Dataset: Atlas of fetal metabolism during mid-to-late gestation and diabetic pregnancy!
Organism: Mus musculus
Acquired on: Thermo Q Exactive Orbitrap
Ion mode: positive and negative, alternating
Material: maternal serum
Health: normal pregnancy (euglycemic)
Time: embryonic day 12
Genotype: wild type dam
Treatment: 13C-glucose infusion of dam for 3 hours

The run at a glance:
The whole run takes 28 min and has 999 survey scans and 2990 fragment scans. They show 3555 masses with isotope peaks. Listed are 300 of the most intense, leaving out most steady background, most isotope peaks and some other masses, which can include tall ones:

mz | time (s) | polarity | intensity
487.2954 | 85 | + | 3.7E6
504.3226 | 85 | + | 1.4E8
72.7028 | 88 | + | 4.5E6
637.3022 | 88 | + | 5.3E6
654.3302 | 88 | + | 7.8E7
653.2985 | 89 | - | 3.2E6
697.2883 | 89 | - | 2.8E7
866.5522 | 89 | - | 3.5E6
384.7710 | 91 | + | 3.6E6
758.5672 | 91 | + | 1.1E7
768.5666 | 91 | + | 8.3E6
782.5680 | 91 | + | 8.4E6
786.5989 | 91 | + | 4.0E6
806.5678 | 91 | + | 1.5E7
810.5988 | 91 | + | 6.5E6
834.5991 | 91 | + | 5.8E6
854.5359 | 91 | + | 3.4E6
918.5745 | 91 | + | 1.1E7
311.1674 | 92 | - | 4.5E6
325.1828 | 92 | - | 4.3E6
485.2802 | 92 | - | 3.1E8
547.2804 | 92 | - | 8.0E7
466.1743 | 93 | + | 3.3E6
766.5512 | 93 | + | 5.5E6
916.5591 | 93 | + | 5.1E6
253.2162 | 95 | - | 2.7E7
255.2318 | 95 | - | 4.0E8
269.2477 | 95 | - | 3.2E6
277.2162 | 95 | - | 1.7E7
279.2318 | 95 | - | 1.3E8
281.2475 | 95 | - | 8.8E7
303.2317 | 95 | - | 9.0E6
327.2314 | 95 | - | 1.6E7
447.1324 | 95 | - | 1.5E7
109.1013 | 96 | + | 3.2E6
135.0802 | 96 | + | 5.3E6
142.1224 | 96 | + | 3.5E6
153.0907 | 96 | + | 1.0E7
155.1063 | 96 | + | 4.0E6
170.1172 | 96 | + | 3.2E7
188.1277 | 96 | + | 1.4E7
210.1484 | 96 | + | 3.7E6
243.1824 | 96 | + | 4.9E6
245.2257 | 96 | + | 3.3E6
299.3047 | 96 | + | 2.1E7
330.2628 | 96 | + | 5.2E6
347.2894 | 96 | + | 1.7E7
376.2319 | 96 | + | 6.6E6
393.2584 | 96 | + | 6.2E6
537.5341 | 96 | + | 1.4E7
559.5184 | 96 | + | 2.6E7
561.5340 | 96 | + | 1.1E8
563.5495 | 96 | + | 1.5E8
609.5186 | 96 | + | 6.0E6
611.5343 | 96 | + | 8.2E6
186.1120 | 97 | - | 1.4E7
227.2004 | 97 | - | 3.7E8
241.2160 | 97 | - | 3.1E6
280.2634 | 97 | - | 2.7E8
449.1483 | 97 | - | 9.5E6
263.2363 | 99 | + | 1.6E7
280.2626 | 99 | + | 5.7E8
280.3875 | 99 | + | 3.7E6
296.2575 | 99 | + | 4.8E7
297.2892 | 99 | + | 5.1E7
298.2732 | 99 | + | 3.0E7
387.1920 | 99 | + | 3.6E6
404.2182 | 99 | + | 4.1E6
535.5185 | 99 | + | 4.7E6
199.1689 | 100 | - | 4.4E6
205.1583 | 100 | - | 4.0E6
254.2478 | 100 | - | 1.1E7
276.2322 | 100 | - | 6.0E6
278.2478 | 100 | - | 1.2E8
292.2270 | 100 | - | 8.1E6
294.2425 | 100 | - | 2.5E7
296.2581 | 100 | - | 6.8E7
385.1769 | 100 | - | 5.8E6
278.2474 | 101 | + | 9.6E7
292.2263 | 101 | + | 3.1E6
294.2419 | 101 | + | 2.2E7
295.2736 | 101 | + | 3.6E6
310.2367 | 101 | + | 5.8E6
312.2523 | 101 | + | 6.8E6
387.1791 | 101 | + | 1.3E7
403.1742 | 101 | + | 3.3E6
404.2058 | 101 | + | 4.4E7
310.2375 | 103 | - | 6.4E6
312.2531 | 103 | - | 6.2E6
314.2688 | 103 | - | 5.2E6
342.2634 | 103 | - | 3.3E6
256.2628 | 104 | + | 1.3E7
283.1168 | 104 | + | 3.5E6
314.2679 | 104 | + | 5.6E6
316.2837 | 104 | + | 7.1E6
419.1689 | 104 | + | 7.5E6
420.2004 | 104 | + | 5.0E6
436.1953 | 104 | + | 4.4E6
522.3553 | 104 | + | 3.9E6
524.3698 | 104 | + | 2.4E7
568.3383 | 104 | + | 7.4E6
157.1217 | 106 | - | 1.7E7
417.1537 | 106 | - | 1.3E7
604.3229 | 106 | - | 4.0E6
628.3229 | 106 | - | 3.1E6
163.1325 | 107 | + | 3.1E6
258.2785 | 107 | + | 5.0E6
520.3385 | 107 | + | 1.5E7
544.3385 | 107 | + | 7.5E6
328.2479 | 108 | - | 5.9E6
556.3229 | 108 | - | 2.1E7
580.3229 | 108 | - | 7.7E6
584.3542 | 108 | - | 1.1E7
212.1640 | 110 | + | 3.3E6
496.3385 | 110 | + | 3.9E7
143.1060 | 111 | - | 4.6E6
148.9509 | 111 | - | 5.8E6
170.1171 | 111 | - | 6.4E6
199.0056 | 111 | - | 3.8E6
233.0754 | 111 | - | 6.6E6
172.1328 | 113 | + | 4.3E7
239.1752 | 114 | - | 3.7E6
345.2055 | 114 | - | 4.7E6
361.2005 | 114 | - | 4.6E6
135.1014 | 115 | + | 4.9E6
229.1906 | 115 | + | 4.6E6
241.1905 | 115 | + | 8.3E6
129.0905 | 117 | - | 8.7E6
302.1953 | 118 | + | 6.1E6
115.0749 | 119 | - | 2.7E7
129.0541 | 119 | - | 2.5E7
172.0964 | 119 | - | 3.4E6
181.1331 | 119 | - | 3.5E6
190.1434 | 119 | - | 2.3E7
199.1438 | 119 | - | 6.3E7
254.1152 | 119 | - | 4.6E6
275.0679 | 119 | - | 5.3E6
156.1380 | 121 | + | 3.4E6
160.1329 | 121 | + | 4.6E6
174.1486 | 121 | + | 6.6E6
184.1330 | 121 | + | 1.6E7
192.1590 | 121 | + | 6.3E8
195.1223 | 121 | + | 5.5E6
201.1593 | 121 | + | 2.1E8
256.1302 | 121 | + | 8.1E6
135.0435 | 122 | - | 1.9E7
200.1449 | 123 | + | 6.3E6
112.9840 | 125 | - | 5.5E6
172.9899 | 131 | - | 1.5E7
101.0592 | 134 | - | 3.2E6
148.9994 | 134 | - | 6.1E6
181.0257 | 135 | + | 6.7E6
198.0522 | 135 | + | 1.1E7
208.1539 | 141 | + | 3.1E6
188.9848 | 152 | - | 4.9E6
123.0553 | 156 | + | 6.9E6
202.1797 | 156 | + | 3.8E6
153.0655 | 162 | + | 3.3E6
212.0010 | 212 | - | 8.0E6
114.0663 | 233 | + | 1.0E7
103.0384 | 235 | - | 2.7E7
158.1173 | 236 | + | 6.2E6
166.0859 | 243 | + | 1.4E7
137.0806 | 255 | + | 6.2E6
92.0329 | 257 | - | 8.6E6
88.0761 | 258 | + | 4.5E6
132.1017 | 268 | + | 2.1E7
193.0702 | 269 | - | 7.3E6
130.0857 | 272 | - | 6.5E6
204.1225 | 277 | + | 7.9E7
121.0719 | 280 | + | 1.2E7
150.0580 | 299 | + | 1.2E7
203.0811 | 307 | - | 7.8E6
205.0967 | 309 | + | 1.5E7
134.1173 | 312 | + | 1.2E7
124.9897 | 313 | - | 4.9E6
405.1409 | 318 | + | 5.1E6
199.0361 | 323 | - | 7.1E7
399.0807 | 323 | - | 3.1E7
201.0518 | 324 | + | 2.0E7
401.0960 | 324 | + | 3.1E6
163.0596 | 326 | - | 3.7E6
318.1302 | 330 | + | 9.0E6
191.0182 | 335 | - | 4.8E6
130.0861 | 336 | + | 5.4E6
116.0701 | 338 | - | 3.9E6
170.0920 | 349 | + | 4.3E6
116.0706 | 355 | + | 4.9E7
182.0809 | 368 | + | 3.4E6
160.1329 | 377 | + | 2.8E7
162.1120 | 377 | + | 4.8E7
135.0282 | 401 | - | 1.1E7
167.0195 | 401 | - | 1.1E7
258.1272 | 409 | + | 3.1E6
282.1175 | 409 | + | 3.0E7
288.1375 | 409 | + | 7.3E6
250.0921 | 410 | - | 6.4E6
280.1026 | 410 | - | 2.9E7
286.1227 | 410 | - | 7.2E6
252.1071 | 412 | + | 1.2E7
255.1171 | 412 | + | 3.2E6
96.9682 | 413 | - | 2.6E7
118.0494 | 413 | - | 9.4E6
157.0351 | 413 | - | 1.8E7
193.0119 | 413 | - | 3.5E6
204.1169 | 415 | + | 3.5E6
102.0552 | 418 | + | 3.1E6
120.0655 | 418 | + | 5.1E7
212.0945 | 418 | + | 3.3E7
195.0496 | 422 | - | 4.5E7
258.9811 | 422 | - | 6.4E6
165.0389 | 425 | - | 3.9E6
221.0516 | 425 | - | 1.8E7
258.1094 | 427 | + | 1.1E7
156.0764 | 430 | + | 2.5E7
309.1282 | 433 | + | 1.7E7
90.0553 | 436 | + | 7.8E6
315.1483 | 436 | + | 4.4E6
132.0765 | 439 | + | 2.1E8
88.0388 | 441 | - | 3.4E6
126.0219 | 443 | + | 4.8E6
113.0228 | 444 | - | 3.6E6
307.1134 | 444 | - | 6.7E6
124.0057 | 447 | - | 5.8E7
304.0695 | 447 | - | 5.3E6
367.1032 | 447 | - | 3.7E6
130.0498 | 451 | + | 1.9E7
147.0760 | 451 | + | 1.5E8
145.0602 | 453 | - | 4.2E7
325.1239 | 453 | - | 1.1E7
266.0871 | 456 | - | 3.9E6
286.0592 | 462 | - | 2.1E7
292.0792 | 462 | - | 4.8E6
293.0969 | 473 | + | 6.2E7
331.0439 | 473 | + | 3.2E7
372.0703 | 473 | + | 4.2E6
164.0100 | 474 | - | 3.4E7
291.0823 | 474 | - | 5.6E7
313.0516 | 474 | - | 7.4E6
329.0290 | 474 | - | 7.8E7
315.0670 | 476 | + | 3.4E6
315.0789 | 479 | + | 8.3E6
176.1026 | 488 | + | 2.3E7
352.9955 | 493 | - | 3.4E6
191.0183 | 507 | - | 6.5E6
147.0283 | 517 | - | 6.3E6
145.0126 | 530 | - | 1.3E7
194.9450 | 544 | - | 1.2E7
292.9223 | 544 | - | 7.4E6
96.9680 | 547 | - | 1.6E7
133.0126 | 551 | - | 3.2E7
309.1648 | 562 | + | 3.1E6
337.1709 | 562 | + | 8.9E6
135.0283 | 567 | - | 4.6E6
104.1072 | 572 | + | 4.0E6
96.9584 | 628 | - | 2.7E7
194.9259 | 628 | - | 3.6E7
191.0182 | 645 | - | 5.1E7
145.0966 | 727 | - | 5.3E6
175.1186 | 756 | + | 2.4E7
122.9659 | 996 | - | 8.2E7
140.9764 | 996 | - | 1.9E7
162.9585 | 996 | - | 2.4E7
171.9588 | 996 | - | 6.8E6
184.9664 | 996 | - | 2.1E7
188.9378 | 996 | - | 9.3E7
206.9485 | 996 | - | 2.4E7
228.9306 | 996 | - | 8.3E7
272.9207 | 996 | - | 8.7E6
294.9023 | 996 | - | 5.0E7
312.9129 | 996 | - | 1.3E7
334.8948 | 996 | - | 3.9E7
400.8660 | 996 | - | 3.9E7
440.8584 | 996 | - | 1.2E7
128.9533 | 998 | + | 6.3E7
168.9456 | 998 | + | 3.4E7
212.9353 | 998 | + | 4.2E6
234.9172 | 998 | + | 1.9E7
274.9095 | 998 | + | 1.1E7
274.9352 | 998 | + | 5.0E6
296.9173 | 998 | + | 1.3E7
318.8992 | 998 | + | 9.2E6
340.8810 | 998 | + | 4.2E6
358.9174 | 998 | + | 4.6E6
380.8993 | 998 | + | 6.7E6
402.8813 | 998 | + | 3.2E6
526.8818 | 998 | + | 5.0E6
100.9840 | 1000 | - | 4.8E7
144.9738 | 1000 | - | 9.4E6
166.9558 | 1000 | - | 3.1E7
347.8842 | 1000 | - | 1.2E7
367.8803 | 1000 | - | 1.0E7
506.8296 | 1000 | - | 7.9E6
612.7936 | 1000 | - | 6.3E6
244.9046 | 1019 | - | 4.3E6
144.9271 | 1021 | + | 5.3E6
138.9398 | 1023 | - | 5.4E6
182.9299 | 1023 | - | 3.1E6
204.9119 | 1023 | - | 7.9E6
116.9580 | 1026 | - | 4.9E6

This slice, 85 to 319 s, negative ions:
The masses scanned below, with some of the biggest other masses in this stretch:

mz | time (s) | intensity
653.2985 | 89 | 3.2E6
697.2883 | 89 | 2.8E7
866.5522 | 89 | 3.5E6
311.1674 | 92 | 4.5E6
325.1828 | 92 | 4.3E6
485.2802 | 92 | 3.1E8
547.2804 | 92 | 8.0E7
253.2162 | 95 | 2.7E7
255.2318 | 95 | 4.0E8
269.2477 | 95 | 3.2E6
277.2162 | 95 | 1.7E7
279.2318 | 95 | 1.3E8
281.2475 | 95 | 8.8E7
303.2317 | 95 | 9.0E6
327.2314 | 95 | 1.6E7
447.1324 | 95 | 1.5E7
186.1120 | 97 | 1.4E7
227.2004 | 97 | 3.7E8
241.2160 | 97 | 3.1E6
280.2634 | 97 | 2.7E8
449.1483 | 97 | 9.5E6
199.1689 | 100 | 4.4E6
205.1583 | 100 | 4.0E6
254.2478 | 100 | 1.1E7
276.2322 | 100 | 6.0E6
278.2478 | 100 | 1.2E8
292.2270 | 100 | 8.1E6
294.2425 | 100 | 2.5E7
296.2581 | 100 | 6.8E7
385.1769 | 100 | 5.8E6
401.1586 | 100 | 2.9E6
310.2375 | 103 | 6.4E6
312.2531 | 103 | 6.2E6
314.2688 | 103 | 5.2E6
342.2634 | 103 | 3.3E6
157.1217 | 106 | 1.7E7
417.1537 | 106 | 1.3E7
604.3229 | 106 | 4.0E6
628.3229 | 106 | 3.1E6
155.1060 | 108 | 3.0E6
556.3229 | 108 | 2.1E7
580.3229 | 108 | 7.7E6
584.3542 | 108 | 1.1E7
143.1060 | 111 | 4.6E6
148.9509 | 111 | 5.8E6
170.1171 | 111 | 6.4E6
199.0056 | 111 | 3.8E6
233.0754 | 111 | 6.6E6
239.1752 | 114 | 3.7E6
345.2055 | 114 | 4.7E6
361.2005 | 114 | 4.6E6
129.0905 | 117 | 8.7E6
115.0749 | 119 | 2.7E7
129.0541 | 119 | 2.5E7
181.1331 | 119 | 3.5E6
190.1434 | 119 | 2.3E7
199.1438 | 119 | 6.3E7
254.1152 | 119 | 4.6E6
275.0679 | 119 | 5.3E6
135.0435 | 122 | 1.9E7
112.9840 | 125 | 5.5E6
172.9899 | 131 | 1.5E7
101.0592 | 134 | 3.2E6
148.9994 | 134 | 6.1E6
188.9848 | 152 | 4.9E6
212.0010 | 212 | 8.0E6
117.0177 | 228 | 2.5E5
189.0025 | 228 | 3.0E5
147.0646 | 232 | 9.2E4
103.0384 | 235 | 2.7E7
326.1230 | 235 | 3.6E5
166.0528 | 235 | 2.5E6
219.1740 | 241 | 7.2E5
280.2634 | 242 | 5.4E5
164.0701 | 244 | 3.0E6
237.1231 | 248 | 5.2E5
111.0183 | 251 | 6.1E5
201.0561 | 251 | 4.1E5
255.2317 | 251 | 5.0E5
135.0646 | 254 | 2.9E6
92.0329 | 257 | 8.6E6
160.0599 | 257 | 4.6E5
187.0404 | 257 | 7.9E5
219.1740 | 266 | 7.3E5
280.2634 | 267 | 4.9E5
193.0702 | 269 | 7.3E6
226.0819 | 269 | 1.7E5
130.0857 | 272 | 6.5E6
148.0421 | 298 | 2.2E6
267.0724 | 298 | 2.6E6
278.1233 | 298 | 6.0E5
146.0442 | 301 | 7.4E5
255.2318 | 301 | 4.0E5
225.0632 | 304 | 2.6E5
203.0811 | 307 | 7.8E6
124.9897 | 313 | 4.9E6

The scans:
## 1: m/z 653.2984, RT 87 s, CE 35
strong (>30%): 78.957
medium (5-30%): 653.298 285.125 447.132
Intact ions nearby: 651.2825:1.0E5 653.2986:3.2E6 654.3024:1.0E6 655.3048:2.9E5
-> Ion formula probably C33H51O9P2-. Much of the strong signal is not assigned to this ion.

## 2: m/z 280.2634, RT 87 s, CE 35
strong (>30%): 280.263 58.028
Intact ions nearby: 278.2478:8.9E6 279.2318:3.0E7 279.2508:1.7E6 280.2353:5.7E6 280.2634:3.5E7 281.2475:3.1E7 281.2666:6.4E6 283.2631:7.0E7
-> Ion formula probably C18H34NO-.

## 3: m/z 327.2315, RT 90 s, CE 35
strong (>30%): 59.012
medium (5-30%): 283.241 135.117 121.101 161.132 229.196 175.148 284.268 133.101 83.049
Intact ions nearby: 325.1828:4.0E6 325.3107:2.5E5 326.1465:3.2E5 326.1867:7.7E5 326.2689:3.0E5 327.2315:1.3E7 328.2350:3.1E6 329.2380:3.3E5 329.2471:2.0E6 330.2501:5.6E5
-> Ion formula probably C22H31O2-. This spectrum alone may not be enough to confirm it.

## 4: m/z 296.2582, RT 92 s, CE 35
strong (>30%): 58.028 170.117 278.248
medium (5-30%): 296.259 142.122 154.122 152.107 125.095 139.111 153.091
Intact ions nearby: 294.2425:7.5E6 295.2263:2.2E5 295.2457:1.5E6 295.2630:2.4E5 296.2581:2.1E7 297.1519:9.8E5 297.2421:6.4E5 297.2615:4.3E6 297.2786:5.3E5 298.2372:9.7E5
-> Ion formula C18H34NO2-; adduct and structure open.

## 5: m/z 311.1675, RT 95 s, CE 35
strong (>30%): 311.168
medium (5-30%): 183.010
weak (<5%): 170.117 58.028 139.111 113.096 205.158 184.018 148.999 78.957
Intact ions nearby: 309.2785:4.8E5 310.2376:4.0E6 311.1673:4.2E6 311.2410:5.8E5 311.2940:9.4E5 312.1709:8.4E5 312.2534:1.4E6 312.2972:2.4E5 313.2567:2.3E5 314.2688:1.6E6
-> C17H27O3S-; most likely C17H28O3S as [M-H]-. No structure assigned.

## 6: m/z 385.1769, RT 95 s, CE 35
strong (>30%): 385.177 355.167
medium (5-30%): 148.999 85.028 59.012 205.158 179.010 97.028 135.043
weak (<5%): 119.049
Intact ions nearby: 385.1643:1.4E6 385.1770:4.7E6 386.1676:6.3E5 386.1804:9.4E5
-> Likely metal adduct ion. (p = 0.50)

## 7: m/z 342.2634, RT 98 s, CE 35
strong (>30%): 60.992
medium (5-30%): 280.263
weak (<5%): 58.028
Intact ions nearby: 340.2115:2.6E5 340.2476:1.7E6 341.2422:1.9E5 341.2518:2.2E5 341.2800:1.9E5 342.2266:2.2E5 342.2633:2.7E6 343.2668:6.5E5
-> Comes out with scan 4, and the two masses fit one molecule, C18H35NO2, as [M-H]- there and [M+HCOO]- here. That would make the ion C19H36NO4-.

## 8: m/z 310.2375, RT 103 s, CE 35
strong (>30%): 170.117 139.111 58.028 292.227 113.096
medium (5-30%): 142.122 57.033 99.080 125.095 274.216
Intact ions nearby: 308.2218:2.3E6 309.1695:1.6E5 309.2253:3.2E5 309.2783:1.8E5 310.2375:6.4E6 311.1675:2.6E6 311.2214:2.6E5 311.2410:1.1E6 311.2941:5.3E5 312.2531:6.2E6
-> Ion formula C18H32NO3-; adduct and structure open.

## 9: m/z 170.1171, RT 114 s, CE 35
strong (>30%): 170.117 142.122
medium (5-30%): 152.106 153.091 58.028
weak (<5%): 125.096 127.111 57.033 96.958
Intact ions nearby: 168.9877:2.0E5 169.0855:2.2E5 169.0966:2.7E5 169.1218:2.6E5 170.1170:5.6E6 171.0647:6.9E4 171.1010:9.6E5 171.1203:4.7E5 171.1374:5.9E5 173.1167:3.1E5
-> Losses from the precursor: NH3 to 153.091, H2O to 152.106, CO to 142.122.

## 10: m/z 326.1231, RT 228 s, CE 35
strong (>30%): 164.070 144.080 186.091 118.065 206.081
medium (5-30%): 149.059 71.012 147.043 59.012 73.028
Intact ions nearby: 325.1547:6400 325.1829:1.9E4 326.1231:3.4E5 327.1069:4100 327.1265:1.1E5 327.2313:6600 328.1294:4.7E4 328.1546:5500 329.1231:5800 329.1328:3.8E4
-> [M-H]- of C15H21NO7; best candidate, uncertain: O=CC(NC(Cc1ccccc1)C(=O)O)C(O)C(O)C(O)CO. (p = 0.52).
Ranked candidates for C15H21NO7 [M-H]-:
O=CC(NC(Cc1ccccc1)C(=O)O)C(O)C(O)C(O)CO 52%
O=C(O)C(Cc1ccccc1)NC1C(O)OC(CO)C(O)C1O (in silico) 5%
none of these 43%

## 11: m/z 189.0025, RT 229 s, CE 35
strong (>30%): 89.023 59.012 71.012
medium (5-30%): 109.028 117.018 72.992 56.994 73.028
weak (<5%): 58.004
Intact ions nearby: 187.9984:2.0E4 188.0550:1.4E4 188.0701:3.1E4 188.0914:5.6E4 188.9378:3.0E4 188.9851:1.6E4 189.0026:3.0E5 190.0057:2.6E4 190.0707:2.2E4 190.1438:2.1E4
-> Ion formula probably C6H5O7-. A better scan would help confirm this. Much of the strong signal is not assigned to this ion.

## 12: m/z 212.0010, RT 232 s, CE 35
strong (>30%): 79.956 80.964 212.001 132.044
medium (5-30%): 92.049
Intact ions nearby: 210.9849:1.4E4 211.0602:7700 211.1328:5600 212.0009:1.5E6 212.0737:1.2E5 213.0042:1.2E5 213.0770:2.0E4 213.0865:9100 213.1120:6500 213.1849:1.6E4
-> Ion formula C8H6NO4S-; adduct and structure open. A better scan would help confirm this. Much of the strong signal is not assigned to this ion.

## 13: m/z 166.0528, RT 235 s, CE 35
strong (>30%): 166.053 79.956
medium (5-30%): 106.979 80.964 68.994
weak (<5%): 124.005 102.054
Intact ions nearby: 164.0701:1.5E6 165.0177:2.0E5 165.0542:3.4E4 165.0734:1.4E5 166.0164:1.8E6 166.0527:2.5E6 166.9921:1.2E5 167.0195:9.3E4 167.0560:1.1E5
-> Likely inorganic or metal-containing ion. A better scan would help confirm this. (p = 0.78)

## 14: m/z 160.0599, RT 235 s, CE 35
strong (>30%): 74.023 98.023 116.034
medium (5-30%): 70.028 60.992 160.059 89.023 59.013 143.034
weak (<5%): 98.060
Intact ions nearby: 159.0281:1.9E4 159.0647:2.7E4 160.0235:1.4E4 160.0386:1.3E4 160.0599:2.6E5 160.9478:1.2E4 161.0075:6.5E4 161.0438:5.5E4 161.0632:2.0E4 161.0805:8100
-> [M-H]- of C6H11NO4, probably N-acetyl-threonine, CC(=O)NC(C(=O)O)C(C)O. Much of the strong signal is not assigned to this ion.

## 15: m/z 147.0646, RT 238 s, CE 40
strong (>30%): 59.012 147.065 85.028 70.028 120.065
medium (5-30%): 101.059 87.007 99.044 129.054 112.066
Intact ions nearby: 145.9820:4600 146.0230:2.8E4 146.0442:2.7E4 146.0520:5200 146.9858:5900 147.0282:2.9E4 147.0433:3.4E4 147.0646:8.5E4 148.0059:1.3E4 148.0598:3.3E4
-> Losses from the precursor: H2O to 129.054, CH2O2 to 101.059.

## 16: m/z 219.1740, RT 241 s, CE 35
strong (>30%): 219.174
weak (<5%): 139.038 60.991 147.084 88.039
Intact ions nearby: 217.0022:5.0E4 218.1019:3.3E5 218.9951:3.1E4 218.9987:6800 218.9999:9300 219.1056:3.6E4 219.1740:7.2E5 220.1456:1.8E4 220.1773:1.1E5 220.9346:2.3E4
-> Ion formula probably C15H23O-. A better scan would help confirm this.

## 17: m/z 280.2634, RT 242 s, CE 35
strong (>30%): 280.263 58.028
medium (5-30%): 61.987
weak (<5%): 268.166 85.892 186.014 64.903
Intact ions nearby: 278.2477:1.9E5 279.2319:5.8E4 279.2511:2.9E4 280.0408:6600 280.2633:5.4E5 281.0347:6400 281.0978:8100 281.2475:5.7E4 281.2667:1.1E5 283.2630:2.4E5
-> Ion formula probably C18H34NO-.

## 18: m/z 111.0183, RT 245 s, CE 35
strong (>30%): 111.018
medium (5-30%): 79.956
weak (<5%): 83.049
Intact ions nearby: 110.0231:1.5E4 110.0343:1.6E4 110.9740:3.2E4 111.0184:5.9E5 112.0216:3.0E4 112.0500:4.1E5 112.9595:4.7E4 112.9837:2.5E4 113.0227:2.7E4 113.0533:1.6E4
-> Likely inorganic or metal-containing ion. A better scan would help confirm this. (p = 0.78)

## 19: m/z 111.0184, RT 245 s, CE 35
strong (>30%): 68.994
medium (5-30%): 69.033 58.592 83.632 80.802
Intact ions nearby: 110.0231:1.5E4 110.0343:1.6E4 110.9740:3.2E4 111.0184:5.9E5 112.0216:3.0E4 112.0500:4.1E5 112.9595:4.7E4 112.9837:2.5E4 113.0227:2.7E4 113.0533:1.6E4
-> Likely inorganic or metal-containing ion. A better scan would help confirm this. (p = 0.78)

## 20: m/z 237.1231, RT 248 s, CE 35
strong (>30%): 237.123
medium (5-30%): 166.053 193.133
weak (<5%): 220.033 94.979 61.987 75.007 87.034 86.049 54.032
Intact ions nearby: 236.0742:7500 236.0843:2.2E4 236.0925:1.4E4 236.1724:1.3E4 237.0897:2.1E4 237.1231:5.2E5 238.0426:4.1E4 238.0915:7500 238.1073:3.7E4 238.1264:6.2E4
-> Ion formula probably C12H17N2O3-. A better scan would help confirm this.

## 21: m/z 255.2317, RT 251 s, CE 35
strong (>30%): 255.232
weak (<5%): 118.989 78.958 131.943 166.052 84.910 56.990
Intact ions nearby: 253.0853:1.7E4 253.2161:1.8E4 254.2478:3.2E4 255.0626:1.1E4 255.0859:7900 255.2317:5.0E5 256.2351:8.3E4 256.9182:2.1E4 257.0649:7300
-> Ion formula probably C16H31O2-.

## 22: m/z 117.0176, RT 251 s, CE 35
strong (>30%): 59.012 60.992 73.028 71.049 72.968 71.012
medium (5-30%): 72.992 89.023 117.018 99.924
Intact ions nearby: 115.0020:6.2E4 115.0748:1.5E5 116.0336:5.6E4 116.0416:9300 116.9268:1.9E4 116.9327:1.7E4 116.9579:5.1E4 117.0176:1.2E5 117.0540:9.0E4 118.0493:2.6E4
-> Losses from the precursor: CO2 to 73.028, CH2O2 to 71.012. The spectrum may be mixed.

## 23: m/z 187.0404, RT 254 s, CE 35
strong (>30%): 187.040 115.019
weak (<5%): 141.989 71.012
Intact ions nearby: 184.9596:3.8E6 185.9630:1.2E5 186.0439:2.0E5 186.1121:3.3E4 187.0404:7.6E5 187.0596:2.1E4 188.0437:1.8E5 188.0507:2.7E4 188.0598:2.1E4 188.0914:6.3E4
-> Candidate ion formulas, none certain: C11H7O3- 0.50. The first would be C11H8O3 as [M-H]-.

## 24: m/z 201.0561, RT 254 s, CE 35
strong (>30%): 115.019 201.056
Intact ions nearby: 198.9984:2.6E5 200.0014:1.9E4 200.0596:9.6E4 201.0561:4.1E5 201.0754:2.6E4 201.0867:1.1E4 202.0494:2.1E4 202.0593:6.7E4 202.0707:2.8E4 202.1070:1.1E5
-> Ion formula probably C12H9O3-. (p = 0.89)

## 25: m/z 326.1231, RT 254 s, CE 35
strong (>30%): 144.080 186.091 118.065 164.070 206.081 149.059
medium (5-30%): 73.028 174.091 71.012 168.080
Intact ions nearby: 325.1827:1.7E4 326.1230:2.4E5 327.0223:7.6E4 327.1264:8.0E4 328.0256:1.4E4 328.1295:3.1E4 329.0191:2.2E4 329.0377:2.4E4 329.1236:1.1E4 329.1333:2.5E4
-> [M-H]- of C15H21NO7; best candidate, uncertain: O=CC(NC(Cc1ccccc1)C(=O)O)C(O)C(O)C(O)CO. (p = 0.52).
Ranked candidates for C15H21NO7 [M-H]-:
O=CC(NC(Cc1ccccc1)C(=O)O)C(O)C(O)C(O)CO 52%
O=C(O)C(Cc1ccccc1)NC1C(O)OC(CO)C(O)C1O (in silico) 5%
none of these 43%
Annotated peaks:
m/z 168.080 C9H12O3-•

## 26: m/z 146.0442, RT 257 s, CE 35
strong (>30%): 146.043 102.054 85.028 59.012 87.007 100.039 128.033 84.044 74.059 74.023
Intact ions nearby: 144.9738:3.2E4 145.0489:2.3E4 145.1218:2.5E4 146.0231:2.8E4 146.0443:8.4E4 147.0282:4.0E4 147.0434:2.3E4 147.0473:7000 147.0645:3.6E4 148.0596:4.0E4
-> Losses from the precursor: H2O to 128.033, CO2 to 102.054, CH2O2 to 100.039.

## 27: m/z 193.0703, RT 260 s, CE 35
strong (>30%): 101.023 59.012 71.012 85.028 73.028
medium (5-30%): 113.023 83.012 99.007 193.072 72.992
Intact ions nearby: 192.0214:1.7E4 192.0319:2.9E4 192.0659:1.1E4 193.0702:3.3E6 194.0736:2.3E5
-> Ion formula probably C7H13O6-. This spectrum alone may not be enough to confirm it. Much of the strong signal is not assigned to this ion.

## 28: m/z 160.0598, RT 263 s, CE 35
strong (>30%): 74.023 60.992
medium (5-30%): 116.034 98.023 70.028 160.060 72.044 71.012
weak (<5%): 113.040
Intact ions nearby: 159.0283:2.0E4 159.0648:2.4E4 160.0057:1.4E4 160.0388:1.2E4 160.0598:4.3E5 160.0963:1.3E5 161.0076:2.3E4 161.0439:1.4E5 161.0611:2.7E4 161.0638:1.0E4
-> [M-H]- of C6H11NO4, probably N-acetyl-threonine, CC(=O)NC(C(=O)O)C(C)O. Much of the strong signal is not assigned to this ion.

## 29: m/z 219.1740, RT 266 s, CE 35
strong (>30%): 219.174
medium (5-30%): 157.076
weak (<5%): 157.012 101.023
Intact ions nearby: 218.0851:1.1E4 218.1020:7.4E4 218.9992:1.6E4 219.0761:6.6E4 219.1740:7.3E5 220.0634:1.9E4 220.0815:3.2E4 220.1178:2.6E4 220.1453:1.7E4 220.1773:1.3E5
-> Ion formula C15H23O-; adduct and structure open. A better scan would help confirm this.

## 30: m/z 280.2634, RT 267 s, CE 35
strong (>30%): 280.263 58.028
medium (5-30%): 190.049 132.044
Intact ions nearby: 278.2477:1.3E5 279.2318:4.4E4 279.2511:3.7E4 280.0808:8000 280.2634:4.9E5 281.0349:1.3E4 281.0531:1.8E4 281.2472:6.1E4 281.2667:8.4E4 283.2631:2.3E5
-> Ion formula probably C18H34NO-.

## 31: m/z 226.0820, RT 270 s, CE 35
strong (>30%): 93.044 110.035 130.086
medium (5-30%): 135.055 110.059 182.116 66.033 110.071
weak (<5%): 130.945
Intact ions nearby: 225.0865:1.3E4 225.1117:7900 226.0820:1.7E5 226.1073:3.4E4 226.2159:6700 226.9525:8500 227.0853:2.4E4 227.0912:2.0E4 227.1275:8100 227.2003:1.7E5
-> [M-H]- of C9H13N3O4, probably Deoxycytidine, N=c1ccn(C2CC(O)C(CO)O2)c(O)n1. (p = 0.81). Class: Pyrimidine nucleosides.
Ranked candidates for C9H13N3O4 [M-H]-:
Deoxycytidine, N=c1ccn(C2CC(O)C(CO)O2)c(O)n1 81%
none of these 19%

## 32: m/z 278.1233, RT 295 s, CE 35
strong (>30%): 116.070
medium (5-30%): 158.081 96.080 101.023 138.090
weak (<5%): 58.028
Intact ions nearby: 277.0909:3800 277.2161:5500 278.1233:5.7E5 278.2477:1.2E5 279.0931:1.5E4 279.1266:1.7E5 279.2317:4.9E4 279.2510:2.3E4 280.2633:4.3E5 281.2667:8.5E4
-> Ion formula probably C11H20NO7-. This spectrum alone may not be enough to confirm it.

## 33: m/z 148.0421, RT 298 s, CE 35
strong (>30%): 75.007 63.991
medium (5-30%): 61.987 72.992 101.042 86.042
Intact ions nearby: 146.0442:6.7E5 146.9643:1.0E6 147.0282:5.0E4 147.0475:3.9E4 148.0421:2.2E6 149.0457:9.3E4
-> Ion formula C5H10NO2S-; adduct and structure open. A better scan would help confirm this. Much of the strong signal is not assigned to this ion.

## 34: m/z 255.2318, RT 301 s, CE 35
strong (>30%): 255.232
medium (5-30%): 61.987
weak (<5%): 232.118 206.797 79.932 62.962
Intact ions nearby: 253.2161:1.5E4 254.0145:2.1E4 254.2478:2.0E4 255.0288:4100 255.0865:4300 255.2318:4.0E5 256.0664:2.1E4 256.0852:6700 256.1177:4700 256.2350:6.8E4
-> Ion formula probably C16H31O2-.

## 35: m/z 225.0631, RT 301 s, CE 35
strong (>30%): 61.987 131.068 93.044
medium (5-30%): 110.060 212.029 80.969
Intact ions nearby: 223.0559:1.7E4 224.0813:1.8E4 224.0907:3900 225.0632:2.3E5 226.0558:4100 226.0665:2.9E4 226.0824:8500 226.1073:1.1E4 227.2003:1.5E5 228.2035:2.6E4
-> Ion formula C11H10N2NaO2-; adduct and structure open. Another ion of the same compound would help confirm this. Much of the strong signal is not assigned to this ion.

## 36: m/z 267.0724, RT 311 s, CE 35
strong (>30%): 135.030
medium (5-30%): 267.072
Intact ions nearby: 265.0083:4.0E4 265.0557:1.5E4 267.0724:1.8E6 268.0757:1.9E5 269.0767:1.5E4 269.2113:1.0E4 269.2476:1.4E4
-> [M-H]- of C10H12N4O5; a weak lead is Inosine, O=c1nc[nH]c2c1ncn2C1OC(CO)C(O)C1O or something close to it. (p = 0.57).
Ranked candidates for C10H12N4O5 [M-H]-:
Inosine, O=c1nc[nH]c2c1ncn2C1OC(CO)C(O)C1O 48%
Allopurinol riboside, OCC1OC(n2ncc3c(O)ncnc32)C(O)C1O 6%
2-(hydroxymethyl)-5-(7H-purin-6-yloxy)oxolane-3,4-diol, OCC1OC(Oc2ncnc3nc[nH]c23)C(O)C1O 4%
2-(hydroxymethyl)-5-(2-hydroxypurin-9-yl)oxolane-3,4-diol, O=c1nc2c(c[nH]1)ncn2C1OC(CO)C(O)C1O 4%
none of these 38%
Annotated peaks:
m/z 267.072 precursor
m/z 135.030 C4H7O5-

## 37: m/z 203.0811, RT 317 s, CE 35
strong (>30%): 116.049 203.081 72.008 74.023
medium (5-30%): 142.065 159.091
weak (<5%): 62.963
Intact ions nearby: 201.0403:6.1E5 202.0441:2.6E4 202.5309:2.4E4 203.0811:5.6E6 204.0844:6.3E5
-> Ion formula probably C11H11N2O2-. This spectrum alone may not be enough to confirm it. Much of the strong signal is not assigned to this ion.

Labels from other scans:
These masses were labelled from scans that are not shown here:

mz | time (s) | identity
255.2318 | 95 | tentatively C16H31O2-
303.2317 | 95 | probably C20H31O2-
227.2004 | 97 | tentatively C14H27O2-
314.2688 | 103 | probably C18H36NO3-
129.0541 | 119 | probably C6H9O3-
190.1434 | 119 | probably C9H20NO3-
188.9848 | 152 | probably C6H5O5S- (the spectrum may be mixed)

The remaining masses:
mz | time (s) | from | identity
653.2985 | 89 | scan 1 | tentatively C33H51O9P2- (the spectrum may be mixed)
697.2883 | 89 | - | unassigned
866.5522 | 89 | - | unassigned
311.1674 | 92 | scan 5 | probably C17H28O3S [M-H]-
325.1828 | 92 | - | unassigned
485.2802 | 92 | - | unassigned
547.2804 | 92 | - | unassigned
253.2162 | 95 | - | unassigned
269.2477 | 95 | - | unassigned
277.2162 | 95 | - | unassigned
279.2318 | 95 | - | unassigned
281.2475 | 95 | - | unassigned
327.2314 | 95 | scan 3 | tentatively C22H31O2-
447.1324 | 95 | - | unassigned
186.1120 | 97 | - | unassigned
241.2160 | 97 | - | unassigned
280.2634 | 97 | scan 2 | tentatively C18H34NO-
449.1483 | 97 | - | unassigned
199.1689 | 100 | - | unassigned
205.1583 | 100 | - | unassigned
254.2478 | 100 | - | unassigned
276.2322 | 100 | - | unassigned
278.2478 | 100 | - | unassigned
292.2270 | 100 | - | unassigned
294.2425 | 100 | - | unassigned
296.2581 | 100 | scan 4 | probably C18H34NO2-
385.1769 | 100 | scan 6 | probably a metal adduct ion
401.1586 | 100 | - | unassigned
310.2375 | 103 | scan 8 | probably C18H32NO3-
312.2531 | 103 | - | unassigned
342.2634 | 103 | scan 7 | probably C19H36NO4- (the spectrum may be mixed)
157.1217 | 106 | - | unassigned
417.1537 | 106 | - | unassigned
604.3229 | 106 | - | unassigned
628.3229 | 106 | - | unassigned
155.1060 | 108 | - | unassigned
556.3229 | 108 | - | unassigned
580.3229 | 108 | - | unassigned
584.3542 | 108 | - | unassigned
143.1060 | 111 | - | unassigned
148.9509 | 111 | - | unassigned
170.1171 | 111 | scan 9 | unassigned
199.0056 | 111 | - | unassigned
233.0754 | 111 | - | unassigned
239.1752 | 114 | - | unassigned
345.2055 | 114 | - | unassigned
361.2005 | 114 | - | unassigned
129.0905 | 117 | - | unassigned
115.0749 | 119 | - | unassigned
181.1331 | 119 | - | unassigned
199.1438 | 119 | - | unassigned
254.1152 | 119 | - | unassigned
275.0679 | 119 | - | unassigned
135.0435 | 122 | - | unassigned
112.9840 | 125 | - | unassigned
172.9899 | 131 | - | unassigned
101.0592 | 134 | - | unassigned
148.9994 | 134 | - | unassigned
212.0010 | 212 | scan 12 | probably C8H6NO4S- (the spectrum may be mixed)
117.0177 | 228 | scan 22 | unassigned
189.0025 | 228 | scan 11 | tentatively C6H5O7- (the spectrum may be mixed)
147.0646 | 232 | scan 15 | unassigned
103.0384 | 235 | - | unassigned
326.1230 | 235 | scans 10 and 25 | tentatively O=CC(NC(Cc1ccccc1)C(=O)O)C(O)C(O)C(O)CO, C15H21NO7 [M-H]-
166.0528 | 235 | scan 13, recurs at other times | probably an inorganic or metal-containing ion (perhaps background, or a peak's tail)
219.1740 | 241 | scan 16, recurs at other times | tentatively C15H23O- (perhaps background, or a peak's tail)
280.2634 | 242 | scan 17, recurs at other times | tentatively C18H34NO- (perhaps background, or a peak's tail)
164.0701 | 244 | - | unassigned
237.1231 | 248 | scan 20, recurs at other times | tentatively C12H17N2O3- (perhaps background, or a peak's tail)
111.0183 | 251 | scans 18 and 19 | probably an inorganic or metal-containing ion
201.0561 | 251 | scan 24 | tentatively C12H9O3-
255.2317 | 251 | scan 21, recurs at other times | tentatively C16H31O2- (perhaps background, or a peak's tail)
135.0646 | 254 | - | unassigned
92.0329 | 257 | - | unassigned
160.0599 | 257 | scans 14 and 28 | likely N-acetyl-threonine, C6H11NO4 [M-H]- (the spectrum may be mixed)
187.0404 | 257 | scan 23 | unassigned
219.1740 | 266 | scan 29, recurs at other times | probably C15H23O- (perhaps background, or a peak's tail)
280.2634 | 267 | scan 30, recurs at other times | tentatively C18H34NO- (perhaps background, or a peak's tail)
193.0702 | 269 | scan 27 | tentatively C7H13O6- (the spectrum may be mixed)
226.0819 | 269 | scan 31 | likely Deoxycytidine, C9H13N3O4 [M-H]-
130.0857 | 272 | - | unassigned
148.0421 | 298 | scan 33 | probably C5H10NO2S- (the spectrum may be mixed)
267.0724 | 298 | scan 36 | tentatively Inosine or an isomer, C10H12N4O5 [M-H]-
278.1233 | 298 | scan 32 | tentatively C11H20NO7-
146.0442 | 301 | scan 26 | unassigned
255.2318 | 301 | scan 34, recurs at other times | tentatively C16H31O2- (perhaps background, or a peak's tail)
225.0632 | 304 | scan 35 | probably C11H10N2NaO2- (the spectrum may be mixed)
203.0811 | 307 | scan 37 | tentatively C11H11N2O2- (the spectrum may be mixed)
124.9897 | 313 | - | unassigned